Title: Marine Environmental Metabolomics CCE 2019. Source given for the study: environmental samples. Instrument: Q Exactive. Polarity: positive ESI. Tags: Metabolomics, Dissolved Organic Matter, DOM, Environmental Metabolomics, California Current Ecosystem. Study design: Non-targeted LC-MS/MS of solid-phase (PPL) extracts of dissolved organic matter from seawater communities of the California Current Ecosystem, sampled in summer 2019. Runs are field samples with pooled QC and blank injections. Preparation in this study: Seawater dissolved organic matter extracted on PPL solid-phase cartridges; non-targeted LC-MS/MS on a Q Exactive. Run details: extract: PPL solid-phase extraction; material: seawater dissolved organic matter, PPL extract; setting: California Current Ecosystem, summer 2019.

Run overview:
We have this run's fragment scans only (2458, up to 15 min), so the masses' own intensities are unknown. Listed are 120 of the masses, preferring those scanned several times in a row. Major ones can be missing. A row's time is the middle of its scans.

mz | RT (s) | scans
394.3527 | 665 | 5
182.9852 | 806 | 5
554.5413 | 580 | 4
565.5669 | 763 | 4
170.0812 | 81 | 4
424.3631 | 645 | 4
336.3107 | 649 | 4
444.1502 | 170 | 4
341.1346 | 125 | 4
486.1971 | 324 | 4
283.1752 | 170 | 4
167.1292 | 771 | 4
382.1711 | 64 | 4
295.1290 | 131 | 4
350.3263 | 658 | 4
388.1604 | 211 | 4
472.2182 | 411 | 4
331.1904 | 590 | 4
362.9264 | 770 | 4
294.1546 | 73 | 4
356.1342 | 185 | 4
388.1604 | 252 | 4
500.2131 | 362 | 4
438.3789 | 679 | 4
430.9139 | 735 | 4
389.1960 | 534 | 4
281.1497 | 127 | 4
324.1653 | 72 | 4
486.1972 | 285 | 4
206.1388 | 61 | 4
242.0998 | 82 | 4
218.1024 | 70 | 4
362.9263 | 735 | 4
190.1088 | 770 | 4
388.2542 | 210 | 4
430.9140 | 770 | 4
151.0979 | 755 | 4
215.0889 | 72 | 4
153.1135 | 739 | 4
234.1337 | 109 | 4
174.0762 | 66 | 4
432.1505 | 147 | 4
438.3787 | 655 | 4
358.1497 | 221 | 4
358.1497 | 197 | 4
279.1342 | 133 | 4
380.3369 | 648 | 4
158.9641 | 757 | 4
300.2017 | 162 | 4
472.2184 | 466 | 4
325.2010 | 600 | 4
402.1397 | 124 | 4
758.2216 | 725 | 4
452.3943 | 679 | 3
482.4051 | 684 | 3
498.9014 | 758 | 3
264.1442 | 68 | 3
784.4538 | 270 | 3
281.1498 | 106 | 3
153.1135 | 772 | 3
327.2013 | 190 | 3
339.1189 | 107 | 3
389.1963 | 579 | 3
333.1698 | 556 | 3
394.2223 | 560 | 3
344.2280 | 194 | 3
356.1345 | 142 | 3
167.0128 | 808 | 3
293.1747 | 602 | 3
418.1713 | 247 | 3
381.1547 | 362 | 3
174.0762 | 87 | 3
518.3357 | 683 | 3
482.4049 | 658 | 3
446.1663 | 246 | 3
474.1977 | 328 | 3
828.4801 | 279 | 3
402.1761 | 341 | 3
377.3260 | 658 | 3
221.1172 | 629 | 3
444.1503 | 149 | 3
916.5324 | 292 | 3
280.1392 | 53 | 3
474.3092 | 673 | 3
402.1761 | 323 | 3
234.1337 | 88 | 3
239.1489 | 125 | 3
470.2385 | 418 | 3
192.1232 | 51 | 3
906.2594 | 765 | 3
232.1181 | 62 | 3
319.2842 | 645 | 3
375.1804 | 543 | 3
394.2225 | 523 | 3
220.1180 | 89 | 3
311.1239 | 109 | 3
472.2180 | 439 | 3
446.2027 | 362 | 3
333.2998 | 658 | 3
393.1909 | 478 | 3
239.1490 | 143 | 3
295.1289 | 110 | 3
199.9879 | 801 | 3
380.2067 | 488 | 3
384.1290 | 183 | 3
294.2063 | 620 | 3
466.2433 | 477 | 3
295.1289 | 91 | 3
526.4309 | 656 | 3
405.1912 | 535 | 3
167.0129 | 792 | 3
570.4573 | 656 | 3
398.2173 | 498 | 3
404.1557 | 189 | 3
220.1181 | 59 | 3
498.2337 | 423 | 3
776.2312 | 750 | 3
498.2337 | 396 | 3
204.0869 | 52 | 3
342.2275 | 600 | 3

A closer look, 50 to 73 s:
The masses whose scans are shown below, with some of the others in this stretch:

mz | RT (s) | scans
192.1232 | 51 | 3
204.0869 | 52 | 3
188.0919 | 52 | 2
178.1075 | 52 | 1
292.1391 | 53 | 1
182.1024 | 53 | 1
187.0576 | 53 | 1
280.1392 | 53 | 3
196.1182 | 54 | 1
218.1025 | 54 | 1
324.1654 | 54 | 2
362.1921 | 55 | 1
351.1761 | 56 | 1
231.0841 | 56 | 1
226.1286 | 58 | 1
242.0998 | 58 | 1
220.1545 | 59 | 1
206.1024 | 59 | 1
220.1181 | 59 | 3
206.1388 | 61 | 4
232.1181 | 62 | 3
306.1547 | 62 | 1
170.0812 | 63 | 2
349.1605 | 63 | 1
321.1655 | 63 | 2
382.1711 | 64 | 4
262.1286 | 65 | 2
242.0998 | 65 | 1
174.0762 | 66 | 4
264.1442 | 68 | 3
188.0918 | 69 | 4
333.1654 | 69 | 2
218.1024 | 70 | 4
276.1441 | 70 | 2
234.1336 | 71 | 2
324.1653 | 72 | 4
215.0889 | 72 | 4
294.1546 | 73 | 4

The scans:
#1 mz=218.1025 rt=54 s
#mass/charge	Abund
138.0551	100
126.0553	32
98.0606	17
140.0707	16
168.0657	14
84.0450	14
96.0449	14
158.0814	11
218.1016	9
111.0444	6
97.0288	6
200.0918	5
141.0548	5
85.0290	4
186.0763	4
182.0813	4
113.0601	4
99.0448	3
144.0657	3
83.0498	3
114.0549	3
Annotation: The ion is C9H16NO5+. Confidence 1.00.
Assigned peaks:
84.0450 = C4H6NO+
85.0290 = C4H5O2+
96.0449 = C5H6NO+
97.0288 = C5H5O2+
98.0606 = C5H8NO+
111.0444 = C6H7O2+
126.0553 = C6H8NO2+ (C3H8O3 lost)
138.0551 = C7H8NO2+
140.0707 = C7H10NO2+ (C2H6O3 lost)
141.0548 = C7H9O3+ (C2H7NO2 lost)
158.0814 = C7H12NO3+ (C2H4O2 lost)
168.0657 = C8H10NO3+
186.0763 = C8H12NO4+ (CH4O lost)
200.0918 = C9H14NO4+ (H2O lost)
218.1016 = C9H16NO5+ precursor

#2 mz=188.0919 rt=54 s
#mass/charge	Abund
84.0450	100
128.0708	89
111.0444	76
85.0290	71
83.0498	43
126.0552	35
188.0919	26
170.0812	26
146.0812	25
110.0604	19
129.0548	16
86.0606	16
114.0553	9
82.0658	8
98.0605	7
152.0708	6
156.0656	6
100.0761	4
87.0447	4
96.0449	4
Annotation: The ion is C8H14NO4+. Confidence 1.00. Class: Organooxygen compounds. Possibly formed in the source.
Assigned peaks:
82.0658 = C5H8N+
83.0498 = C5H7O+
84.0450 = C4H6NO+
85.0290 = C4H5O2+
86.0606 = C4H8NO+
98.0605 = C5H8NO+ (C3H6O3 lost)
110.0604 = C6H8NO+ (C2H6O3 lost)
111.0444 = C6H7O2+ (C2H7NO2 lost)
114.0553 = C5H8NO2+ (C3H6O2 lost)
126.0552 = C6H8NO2+ (C2H6O2 lost)
128.0708 = C6H10NO2+ (C2H4O2 lost)
129.0548 = C6H9O3+ (C2H5NO lost)
146.0812 = C6H12NO3+ (C2H2O lost)
152.0708 = C8H10NO2+ (2 H2O lost)
156.0656 = C7H10NO3+ (CH4O lost)
170.0812 = C8H12NO3+ (H2O lost)
188.0919 = C8H14NO4+ precursor

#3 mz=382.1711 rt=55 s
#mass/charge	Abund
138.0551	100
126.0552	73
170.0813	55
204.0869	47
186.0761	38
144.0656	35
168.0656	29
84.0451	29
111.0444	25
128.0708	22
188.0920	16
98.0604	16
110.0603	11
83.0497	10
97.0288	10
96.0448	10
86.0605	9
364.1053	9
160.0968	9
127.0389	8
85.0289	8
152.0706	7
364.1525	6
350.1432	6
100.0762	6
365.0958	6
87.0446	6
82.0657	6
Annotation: C15H28NO10+; most likely C15H27NO10 as [M+H]+. No structure assigned. Confidence 0.95. Class: Organooxygen compounds.
Assigned peaks:
82.0657 = C5H8N+
83.0497 = C5H7O+
84.0451 = C4H6NO+
85.0289 = C4H5O2+
86.0605 = C4H8NO+
87.0446 = C4H7O2+
96.0448 = C5H6NO+
97.0288 = C5H5O2+
98.0604 = C5H8NO+
100.0762 = C5H10NO+
110.0603 = C6H8NO+
111.0444 = C6H7O2+
126.0552 = C6H8NO2+
127.0389 = C6H7O3+
128.0708 = C6H10NO2+
138.0551 = C7H8NO2+
144.0656 = C6H10NO3+
152.0706 = C8H10NO2+
160.0968 = C7H14NO3+
168.0656 = C8H10NO3+
170.0813 = C8H12NO3+
186.0761 = C8H12NO4+
188.0920 = C8H14NO4+
204.0869 = C8H14NO5+

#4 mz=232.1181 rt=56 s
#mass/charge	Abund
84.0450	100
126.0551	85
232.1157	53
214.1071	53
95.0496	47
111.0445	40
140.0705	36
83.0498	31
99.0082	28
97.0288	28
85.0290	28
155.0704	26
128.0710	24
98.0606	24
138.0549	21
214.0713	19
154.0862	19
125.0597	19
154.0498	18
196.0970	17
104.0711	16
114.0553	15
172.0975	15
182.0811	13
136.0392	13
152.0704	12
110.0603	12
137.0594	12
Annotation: The ion is C10H18NO5+. Confidence 1.00.
Assigned peaks:
83.0498 = C5H7O+
84.0450 = C4H6NO+
85.0290 = C4H5O2+
95.0496 = C6H7O+
97.0288 = C5H5O2+
98.0606 = C5H8NO+
99.0082 = C4H3O3+
104.0711 = C4H10NO2+
110.0603 = C6H8NO+
111.0445 = C6H7O2+
114.0553 = C5H8NO2+
125.0597 = C7H9O2+
126.0551 = C6H8NO2+
128.0710 = C6H10NO2+
136.0392 = C7H6NO2+
137.0594 = C8H9O2+
138.0549 = C7H8NO2+
140.0705 = C7H10NO2+ (C3H8O3 lost)
152.0704 = C8H10NO2+
154.0498 = C7H8NO3+
154.0862 = C8H12NO2+ (C2H6O3 lost)
155.0704 = C8H11O3+ (C2H7NO2 lost)
172.0975 = C8H14NO3+ (C2H4O2 lost)
182.0811 = C9H12NO3+
196.0970 = C10H14NO3+ (2 H2O lost)

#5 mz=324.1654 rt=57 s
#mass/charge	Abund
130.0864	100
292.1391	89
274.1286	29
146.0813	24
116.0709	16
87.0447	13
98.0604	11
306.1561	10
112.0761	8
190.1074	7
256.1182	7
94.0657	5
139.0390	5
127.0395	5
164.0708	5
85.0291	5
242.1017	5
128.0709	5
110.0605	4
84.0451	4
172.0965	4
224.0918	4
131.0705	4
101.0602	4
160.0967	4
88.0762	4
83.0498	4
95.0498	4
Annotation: The ion is C13H26NO8+. Confidence 1.00. Class: Organooxygen compounds.
Assigned peaks:
84.0451 = C4H6NO+
85.0291 = C4H5O2+
87.0447 = C4H7O2+
94.0657 = C6H8N+
98.0604 = C5H8NO+
101.0602 = C5H9O2+
110.0605 = C6H8NO+
112.0761 = C6H10NO+
116.0709 = C5H10NO2+
127.0395 = C6H7O3+
128.0709 = C6H10NO2+
130.0864 = C6H12NO2+
131.0705 = C6H11O3+
139.0390 = C7H7O3+
146.0813 = C6H12NO3+
160.0967 = C7H14NO3+
164.0708 = C9H10NO2+
172.0965 = C8H14NO3+
190.1074 = C8H16NO4+
224.0918 = C11H14NO4+
256.1182 = C12H18NO5+
274.1286 = C12H20NO6+
292.1391 = C12H22NO7+ (CH4O lost)
306.1561 = C13H24NO7+ (H2O lost)

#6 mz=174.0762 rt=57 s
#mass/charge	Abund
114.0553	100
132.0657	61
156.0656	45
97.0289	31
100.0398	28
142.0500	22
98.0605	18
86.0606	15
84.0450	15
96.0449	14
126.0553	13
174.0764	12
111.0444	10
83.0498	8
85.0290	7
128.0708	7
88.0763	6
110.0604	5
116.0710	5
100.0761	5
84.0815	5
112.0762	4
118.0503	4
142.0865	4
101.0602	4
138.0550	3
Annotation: The ion is C7H12NO4+. Confidence 1.00.
Assigned peaks:
83.0498 = C5H7O+ (C2H5NO3 lost)
84.0450 = C4H6NO+ (C3H6O3 lost)
84.0815 = C5H10N+ (C2H2O4 lost)
85.0290 = C4H5O2+ (C3H7NO2 lost)
86.0606 = C4H8NO+ (C3H4O3 lost)
88.0763 = C4H10NO+ (C3H2O3 lost)
96.0449 = C5H6NO+ (C2H6O3 lost)
97.0289 = C5H5O2+ (C2H7NO2 lost)
98.0605 = C5H8NO+ (C2H4O3 lost)
100.0398 = C4H6NO2+ (C3H6O2 lost)
100.0761 = C5H10NO+ (C2H2O3 lost)
110.0604 = C6H8NO+ (CH2O2 + H2O lost)
111.0444 = C6H7O2+ (CH5NO2 lost)
114.0553 = C5H8NO2+ (C2H4O2 lost)
116.0710 = C5H10NO2+ (C2H2O2 lost)
126.0553 = C6H8NO2+ (CH4O2 lost)
128.0708 = C6H10NO2+ (CH2O2 lost)
132.0657 = C5H10NO3+ (C2H2O lost)
142.0500 = C6H8NO3+ (CH4O lost)
156.0656 = C7H10NO3+ (H2O lost)
174.0764 = C7H12NO4+ precursor

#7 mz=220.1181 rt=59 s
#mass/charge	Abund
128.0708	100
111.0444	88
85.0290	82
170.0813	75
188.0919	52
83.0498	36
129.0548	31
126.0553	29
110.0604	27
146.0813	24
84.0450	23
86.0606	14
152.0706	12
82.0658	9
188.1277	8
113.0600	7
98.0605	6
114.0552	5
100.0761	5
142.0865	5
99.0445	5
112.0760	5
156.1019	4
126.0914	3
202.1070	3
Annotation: C9H18NO5+; most likely C9H17NO5 as [M+H]+. No structure assigned. Confidence 0.99. Class: Organooxygen compounds.
Assigned peaks:
82.0658 = C5H8N+
83.0498 = C5H7O+
84.0450 = C4H6NO+
85.0290 = C4H5O2+
86.0606 = C4H8NO+
98.0605 = C5H8NO+
99.0445 = C5H7O2+
100.0761 = C5H10NO+
110.0604 = C6H8NO+
111.0444 = C6H7O2+
112.0760 = C6H10NO+
113.0600 = C6H9O2+
114.0552 = C5H8NO2+
126.0553 = C6H8NO2+
128.0708 = C6H10NO2+ (C3H8O3 lost)
129.0548 = C6H9O3+ (C3H9NO2 lost)
142.0865 = C7H12NO2+ (C2H6O3 lost)
146.0813 = C6H12NO3+ (C3H6O2 lost)
152.0706 = C8H10NO2+
156.1019 = C8H14NO2+ (CH2O2 + H2O lost)
170.0813 = C8H12NO3+
188.0919 = C8H14NO4+ (CH4O lost)

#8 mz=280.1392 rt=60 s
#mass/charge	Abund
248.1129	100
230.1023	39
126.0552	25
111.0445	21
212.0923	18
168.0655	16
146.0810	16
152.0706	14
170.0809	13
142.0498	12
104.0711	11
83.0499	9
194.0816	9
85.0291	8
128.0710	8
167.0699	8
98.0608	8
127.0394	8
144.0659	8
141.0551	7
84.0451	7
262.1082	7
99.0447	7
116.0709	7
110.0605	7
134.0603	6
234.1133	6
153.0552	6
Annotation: C11H22NO7+; most likely C11H21NO7 as [M+H]+. No structure assigned. Confidence 0.96.
Assigned peaks:
83.0499 = C5H7O+
84.0451 = C4H6NO+
85.0291 = C4H5O2+
98.0608 = C5H8NO+
99.0447 = C5H7O2+
104.0711 = C4H10NO2+
110.0605 = C6H8NO+
111.0445 = C6H7O2+
116.0709 = C5H10NO2+
126.0552 = C6H8NO2+
127.0394 = C6H7O3+
128.0710 = C6H10NO2+
134.0603 = C8H8NO+
141.0551 = C7H9O3+
142.0498 = C6H8NO3+
144.0659 = C6H10NO3+
146.0810 = C6H12NO3+
152.0706 = C8H10NO2+
153.0552 = C8H9O3+
167.0699 = C9H11O3+
168.0655 = C8H10NO3+
170.0809 = C8H12NO3+
194.0816 = C10H12NO3+
212.0923 = C10H14NO4+
230.1023 = C10H16NO5+
248.1129 = C10H18NO6+ (CH4O lost)

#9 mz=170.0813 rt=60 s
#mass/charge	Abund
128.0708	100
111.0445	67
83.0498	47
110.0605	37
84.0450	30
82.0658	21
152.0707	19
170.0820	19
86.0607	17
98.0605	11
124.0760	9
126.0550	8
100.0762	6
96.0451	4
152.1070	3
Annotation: The ion is C8H12NO3+. Possibly formed in the source. Confidence 1.00.
Assigned peaks:
82.0658 = C5H8N+ (C3H4O3 lost)
83.0498 = C5H7O+ (C3H5NO2 lost)
84.0450 = C4H6NO+ (C4H6O2 lost)
86.0607 = C4H8NO+ (C4H4O2 lost)
98.0605 = C5H8NO+ (C3H4O2 lost)
100.0762 = C5H10NO+ (C3H2O2 lost)
110.0605 = C6H8NO+ (C2H4O2 lost)
111.0445 = C6H7O2+ (C2H5NO lost)
124.0760 = C7H10NO+ (CH2O2 lost)
126.0550 = C6H8NO2+ (C2H4O lost)
128.0708 = C6H10NO2+ (C2H2O lost)
152.0707 = C8H10NO2+ (H2O lost)
170.0820 = C8H12NO3+ precursor

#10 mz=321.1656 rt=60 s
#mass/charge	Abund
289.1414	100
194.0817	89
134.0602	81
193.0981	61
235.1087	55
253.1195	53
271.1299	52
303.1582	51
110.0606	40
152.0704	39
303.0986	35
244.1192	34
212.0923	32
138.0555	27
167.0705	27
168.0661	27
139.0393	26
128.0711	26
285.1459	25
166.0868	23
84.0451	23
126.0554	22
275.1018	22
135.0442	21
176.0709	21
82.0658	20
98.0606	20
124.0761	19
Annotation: Ion formula probably C13H25N2O7+. Confidence 0.76.
Assigned peaks:
82.0658 = C5H8N+
84.0451 = C4H6NO+
98.0606 = C5H8NO+
110.0606 = C6H8NO+
124.0761 = C7H10NO+
126.0554 = C6H8NO2+
128.0711 = C6H10NO2+
134.0602 = C8H8NO+
135.0442 = C8H7O2+
138.0555 = C7H8NO2+
139.0393 = C7H7O3+
152.0704 = C8H10NO2+
166.0868 = C9H12NO2+
167.0705 = C9H11O3+
168.0661 = C8H10NO3+
176.0709 = C10H10NO2+
193.0981 = C10H13N2O2+
194.0817 = C10H12NO3+
212.0923 = C10H14NO4+
235.1087 = C12H15N2O3+
244.1192 = C11H18NO5+ (C2H7NO2 lost)
253.1195 = C12H17N2O4+
271.1299 = C12H19N2O5+
275.1018 = C11H17NO7+•
285.1459 = C13H21N2O5+ (2 H2O lost)
289.1414 = C12H21N2O6+ (CH4O lost)

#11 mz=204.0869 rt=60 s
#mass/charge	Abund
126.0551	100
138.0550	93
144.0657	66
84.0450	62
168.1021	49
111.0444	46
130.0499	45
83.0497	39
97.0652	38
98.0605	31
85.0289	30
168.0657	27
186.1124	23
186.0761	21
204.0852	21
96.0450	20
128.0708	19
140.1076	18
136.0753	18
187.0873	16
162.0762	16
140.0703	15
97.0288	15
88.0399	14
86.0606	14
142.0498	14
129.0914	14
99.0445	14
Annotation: The ion is C8H14NO5+. Confidence 1.00.
Assigned peaks:
83.0497 = C5H7O+
84.0450 = C4H6NO+
85.0289 = C4H5O2+
86.0606 = C4H8NO+
88.0399 = C3H6NO2+
96.0450 = C5H6NO+
97.0288 = C5H5O2+
97.0652 = C6H9O+
98.0605 = C5H8NO+
99.0445 = C5H7O2+
111.0444 = C6H7O2+ (C2H7NO3 lost)
126.0551 = C6H8NO2+ (C2H6O3 lost)
128.0708 = C6H10NO2+ (C2H4O3 lost)
129.0914 = C7H13O2+ (CHNO3 lost)
130.0499 = C5H8NO3+ (C3H6O2 lost)
138.0550 = C7H8NO2+
140.0703 = C7H10NO2+ (CH2O2 + H2O lost)
142.0498 = C6H8NO3+ (C2H6O2 lost)
144.0657 = C6H10NO3+ (C2H4O2 lost)
162.0762 = C6H12NO4+ (C2H2O lost)
168.0657 = C8H10NO3+ (2 H2O lost)
186.0761 = C8H12NO4+ (H2O lost)
204.0852 = C8H14NO5+ precursor

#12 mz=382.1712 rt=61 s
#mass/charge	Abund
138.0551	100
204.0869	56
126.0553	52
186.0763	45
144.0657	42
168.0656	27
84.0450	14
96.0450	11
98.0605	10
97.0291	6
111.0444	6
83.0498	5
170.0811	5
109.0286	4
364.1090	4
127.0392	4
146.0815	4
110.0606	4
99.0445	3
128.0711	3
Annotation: C15H28NO10+; most likely C15H27NO10 as [M+H]+. No structure assigned. Confidence 0.99. Class: Organooxygen compounds.
Assigned peaks:
83.0498 = C5H7O+
84.0450 = C4H6NO+
96.0450 = C5H6NO+
97.0291 = C5H5O2+
98.0605 = C5H8NO+
109.0286 = C6H5O2+
111.0444 = C6H7O2+
126.0553 = C6H8NO2+
127.0392 = C6H7O3+
138.0551 = C7H8NO2+
144.0657 = C6H10NO3+
168.0656 = C8H10NO3+
170.0811 = C8H12NO3+
186.0763 = C8H12NO4+
204.0869 = C8H14NO5+

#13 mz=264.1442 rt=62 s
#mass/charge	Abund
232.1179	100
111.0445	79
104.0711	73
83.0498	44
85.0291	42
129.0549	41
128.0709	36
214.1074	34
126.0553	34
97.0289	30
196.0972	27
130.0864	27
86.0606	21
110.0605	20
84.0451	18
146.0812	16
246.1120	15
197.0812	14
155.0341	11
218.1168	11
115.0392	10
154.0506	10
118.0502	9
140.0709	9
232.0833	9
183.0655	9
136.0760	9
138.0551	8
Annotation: The ion is C11H22NO6+. Confidence 0.91.
Assigned peaks:
83.0498 = C5H7O+
84.0451 = C4H6NO+
85.0291 = C4H5O2+
86.0606 = C4H8NO+
97.0289 = C5H5O2+
104.0711 = C4H10NO2+
110.0605 = C6H8NO+
111.0445 = C6H7O2+
115.0392 = C5H7O3+
118.0502 = C4H8NO3+
126.0553 = C6H8NO2+
128.0709 = C6H10NO2+
129.0549 = C6H9O3+
130.0864 = C6H12NO2+
136.0760 = C8H10NO+
138.0551 = C7H8NO2+
140.0709 = C7H10NO2+
146.0812 = C6H12NO3+
183.0655 = C9H11O4+
196.0972 = C10H14NO3+
197.0812 = C10H13O4+
214.1074 = C10H16NO4+
232.1179 = C10H18NO5+ (CH4O lost)

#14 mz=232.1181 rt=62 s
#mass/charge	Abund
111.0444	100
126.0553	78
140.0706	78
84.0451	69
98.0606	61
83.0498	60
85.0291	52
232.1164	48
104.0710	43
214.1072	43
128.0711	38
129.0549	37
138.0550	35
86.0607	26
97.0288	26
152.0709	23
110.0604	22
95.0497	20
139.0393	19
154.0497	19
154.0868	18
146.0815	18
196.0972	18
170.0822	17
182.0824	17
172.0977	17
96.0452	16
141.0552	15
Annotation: The ion is C10H18NO5+. Confidence 1.00.
Assigned peaks:
83.0498 = C5H7O+
84.0451 = C4H6NO+
85.0291 = C4H5O2+
86.0607 = C4H8NO+
95.0497 = C6H7O+
96.0452 = C5H6NO+
97.0288 = C5H5O2+
98.0606 = C5H8NO+
104.0710 = C4H10NO2+
110.0604 = C6H8NO+
111.0444 = C6H7O2+
126.0553 = C6H8NO2+
128.0711 = C6H10NO2+
129.0549 = C6H9O3+
138.0550 = C7H8NO2+
139.0393 = C7H7O3+
140.0706 = C7H10NO2+ (C3H8O3 lost)
141.0552 = C7H9O3+ (C3H9NO2 lost)
146.0815 = C6H12NO3+ (C4H6O2 lost)
152.0709 = C8H10NO2+
154.0497 = C7H8NO3+
154.0868 = C8H12NO2+ (C2H6O3 lost)
170.0822 = C8H12NO3+ (C2H6O2 lost)
172.0977 = C8H14NO3+ (C2H4O2 lost)
182.0824 = C9H12NO3+
196.0972 = C10H14NO3+ (2 H2O lost)
214.1072 = C10H16NO4+ (H2O lost)
232.1164 = C10H18NO5+ precursor

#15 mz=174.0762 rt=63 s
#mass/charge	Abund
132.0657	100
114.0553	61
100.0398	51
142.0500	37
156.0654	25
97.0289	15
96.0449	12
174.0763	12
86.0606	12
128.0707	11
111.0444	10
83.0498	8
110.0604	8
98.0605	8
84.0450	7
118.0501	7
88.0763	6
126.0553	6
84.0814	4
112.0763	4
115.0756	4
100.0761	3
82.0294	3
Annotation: The ion is C7H12NO4+. Confidence 1.00.
Assigned peaks:
83.0498 = C5H7O+ (C2H5NO3 lost)
84.0450 = C4H6NO+ (C3H6O3 lost)
84.0814 = C5H10N+ (C2H2O4 lost)
86.0606 = C4H8NO+ (C3H4O3 lost)
88.0763 = C4H10NO+ (C3H2O3 lost)
96.0449 = C5H6NO+ (C2H6O3 lost)
97.0289 = C5H5O2+ (C2H7NO2 lost)
98.0605 = C5H8NO+ (C2H4O3 lost)
100.0398 = C4H6NO2+ (C3H6O2 lost)
110.0604 = C6H8NO+ (CH2O2 + H2O lost)
111.0444 = C6H7O2+ (CH5NO2 lost)
112.0763 = C6H10NO+ (CH2O3 lost)
114.0553 = C5H8NO2+ (C2H4O2 lost)
118.0501 = C4H8NO3+ (C3H4O lost)
126.0553 = C6H8NO2+ (CH4O2 lost)
128.0707 = C6H10NO2+ (CH2O2 lost)
132.0657 = C5H10NO3+ (C2H2O lost)
142.0500 = C6H8NO3+ (CH4O lost)
156.0654 = C7H10NO3+ (H2O lost)
174.0763 = C7H12NO4+ precursor

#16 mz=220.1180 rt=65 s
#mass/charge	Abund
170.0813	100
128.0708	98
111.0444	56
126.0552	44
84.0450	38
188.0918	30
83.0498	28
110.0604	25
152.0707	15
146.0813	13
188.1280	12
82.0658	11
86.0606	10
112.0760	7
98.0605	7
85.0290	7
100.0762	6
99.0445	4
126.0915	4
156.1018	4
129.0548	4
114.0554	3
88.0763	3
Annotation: C9H18NO5+; most likely C9H17NO5 as [M+H]+. No structure assigned. Confidence 0.99. Class: Organooxygen compounds.
Assigned peaks:
82.0658 = C5H8N+
83.0498 = C5H7O+
84.0450 = C4H6NO+
85.0290 = C4H5O2+
86.0606 = C4H8NO+
98.0605 = C5H8NO+
99.0445 = C5H7O2+
100.0762 = C5H10NO+
110.0604 = C6H8NO+
111.0444 = C6H7O2+
112.0760 = C6H10NO+
126.0552 = C6H8NO2+
126.0915 = C7H12NO+ (C2H6O4 lost)
128.0708 = C6H10NO2+ (C3H8O3 lost)
146.0813 = C6H12NO3+ (C3H6O2 lost)
152.0707 = C8H10NO2+
170.0813 = C8H12NO3+
188.0918 = C8H14NO4+ (CH4O lost)

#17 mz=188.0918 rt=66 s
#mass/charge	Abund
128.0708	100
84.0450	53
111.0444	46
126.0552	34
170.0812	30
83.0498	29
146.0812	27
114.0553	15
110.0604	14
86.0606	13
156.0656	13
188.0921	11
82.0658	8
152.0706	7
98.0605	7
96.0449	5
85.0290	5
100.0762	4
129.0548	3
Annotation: The ion is C8H14NO4+. Confidence 1.00. Class: Organooxygen compounds. Possibly formed in the source.
Assigned peaks:
82.0658 = C5H8N+
83.0498 = C5H7O+
84.0450 = C4H6NO+
85.0290 = C4H5O2+
86.0606 = C4H8NO+
96.0449 = C5H6NO+ (C3H8O3 lost)
98.0605 = C5H8NO+ (C3H6O3 lost)
110.0604 = C6H8NO+ (C2H6O3 lost)
111.0444 = C6H7O2+ (C2H7NO2 lost)
114.0553 = C5H8NO2+ (C3H6O2 lost)
126.0552 = C6H8NO2+ (C2H6O2 lost)
128.0708 = C6H10NO2+ (C2H4O2 lost)
146.0812 = C6H12NO3+ (C2H2O lost)
152.0706 = C8H10NO2+ (2 H2O lost)
156.0656 = C7H10NO3+ (CH4O lost)
170.0812 = C8H12NO3+ (H2O lost)
188.0921 = C8H14NO4+ precursor

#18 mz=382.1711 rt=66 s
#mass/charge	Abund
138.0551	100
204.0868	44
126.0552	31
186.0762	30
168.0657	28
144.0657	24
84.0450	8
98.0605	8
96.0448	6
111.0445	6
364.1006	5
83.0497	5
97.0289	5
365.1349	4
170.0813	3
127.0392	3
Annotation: C15H28NO10+; most likely C15H27NO10 as [M+H]+. No structure assigned. Confidence 0.99. Class: Organooxygen compounds.
Assigned peaks:
83.0497 = C5H7O+
84.0450 = C4H6NO+
96.0448 = C5H6NO+
97.0289 = C5H5O2+
98.0605 = C5H8NO+
111.0445 = C6H7O2+
126.0552 = C6H8NO2+
138.0551 = C7H8NO2+
144.0657 = C6H10NO3+
168.0657 = C8H10NO3+
186.0762 = C8H12NO4+
204.0868 = C8H14NO5+

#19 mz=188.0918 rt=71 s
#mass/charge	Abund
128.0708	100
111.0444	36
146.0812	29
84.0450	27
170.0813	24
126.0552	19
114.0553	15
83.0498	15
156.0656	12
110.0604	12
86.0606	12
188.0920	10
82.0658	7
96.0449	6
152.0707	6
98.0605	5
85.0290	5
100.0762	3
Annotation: The ion is C8H14NO4+. Confidence 1.00. Class: Organooxygen compounds. Possibly formed in the source.
Assigned peaks:
82.0658 = C5H8N+
83.0498 = C5H7O+
84.0450 = C4H6NO+
85.0290 = C4H5O2+
86.0606 = C4H8NO+
96.0449 = C5H6NO+ (C3H8O3 lost)
98.0605 = C5H8NO+ (C3H6O3 lost)
110.0604 = C6H8NO+ (C2H6O3 lost)
111.0444 = C6H7O2+ (C2H7NO2 lost)
114.0553 = C5H8NO2+ (C3H6O2 lost)
126.0552 = C6H8NO2+ (C2H6O2 lost)
128.0708 = C6H10NO2+ (C2H4O2 lost)
146.0812 = C6H12NO3+ (C2H2O lost)
152.0707 = C8H10NO2+ (2 H2O lost)
156.0656 = C7H10NO3+ (CH4O lost)
170.0813 = C8H12NO3+ (H2O lost)
188.0920 = C8H14NO4+ precursor

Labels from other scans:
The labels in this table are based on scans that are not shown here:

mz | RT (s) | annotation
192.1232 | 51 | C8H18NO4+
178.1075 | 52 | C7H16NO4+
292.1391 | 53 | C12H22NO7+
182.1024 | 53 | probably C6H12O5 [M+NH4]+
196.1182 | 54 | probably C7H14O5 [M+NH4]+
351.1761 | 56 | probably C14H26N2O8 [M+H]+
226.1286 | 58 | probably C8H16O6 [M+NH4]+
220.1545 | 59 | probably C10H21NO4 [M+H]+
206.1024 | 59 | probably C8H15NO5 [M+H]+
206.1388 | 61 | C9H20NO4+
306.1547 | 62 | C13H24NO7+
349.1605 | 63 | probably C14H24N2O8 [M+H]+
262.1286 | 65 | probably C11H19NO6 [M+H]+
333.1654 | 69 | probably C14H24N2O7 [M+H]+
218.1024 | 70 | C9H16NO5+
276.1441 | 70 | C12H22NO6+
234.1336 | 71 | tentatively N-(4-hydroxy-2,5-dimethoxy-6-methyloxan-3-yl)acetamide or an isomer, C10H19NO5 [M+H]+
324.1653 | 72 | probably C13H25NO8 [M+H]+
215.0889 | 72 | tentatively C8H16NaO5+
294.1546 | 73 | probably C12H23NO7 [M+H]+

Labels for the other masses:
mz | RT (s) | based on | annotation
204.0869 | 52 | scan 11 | C8H14NO5+
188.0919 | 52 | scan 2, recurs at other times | C8H14NO4+ (perhaps background, or a peak's tail)
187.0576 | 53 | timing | probably [M+Na]+ of the molecule that gives 182.1024 (C6H12O5)
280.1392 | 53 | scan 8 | probably C11H21NO7 [M+H]+
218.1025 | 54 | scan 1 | C9H16NO5+
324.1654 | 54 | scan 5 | C13H26NO8+
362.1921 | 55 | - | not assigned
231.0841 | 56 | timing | probably [M+Na]+ of the molecule that gives 226.1286 (C8H16O6)
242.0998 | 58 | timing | probably [M+Na]+ of the molecule that gives 220.1181 (C9H17NO5)
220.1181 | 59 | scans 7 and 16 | probably C9H17NO5 [M+H]+
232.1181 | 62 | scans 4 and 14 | C10H18NO5+
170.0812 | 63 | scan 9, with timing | probably [M+H-2H2O]+ of the molecule that gives 206.1024 (C8H15NO5)
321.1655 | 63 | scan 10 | tentatively C13H25N2O7+
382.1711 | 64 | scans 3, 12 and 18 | probably C15H27NO10 [M+H]+
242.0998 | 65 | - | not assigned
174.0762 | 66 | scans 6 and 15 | C7H12NO4+
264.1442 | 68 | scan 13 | C11H22NO6+
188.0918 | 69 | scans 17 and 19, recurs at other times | C8H14NO4+ (perhaps background, or a peak's tail)

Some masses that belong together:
- At 53 s, 2 masses probably come from one molecule, C6H12O5: 182.1024 [M+NH4]+ and 187.0576 [M+Na]+.
- At 58 s, 2 masses probably come from one molecule, C8H16O6: 226.1286 [M+NH4]+ and 231.0841 [M+Na]+.
- At 59 s, 2 masses probably come from one molecule, C8H15NO5: 206.1024 [M+H]+ and 170.0812 [M+H-2H2O]+.
- At 59 s, 2 masses probably come from one molecule, C9H17NO5: 220.1181 [M+H]+ and 242.0998 [M+Na]+.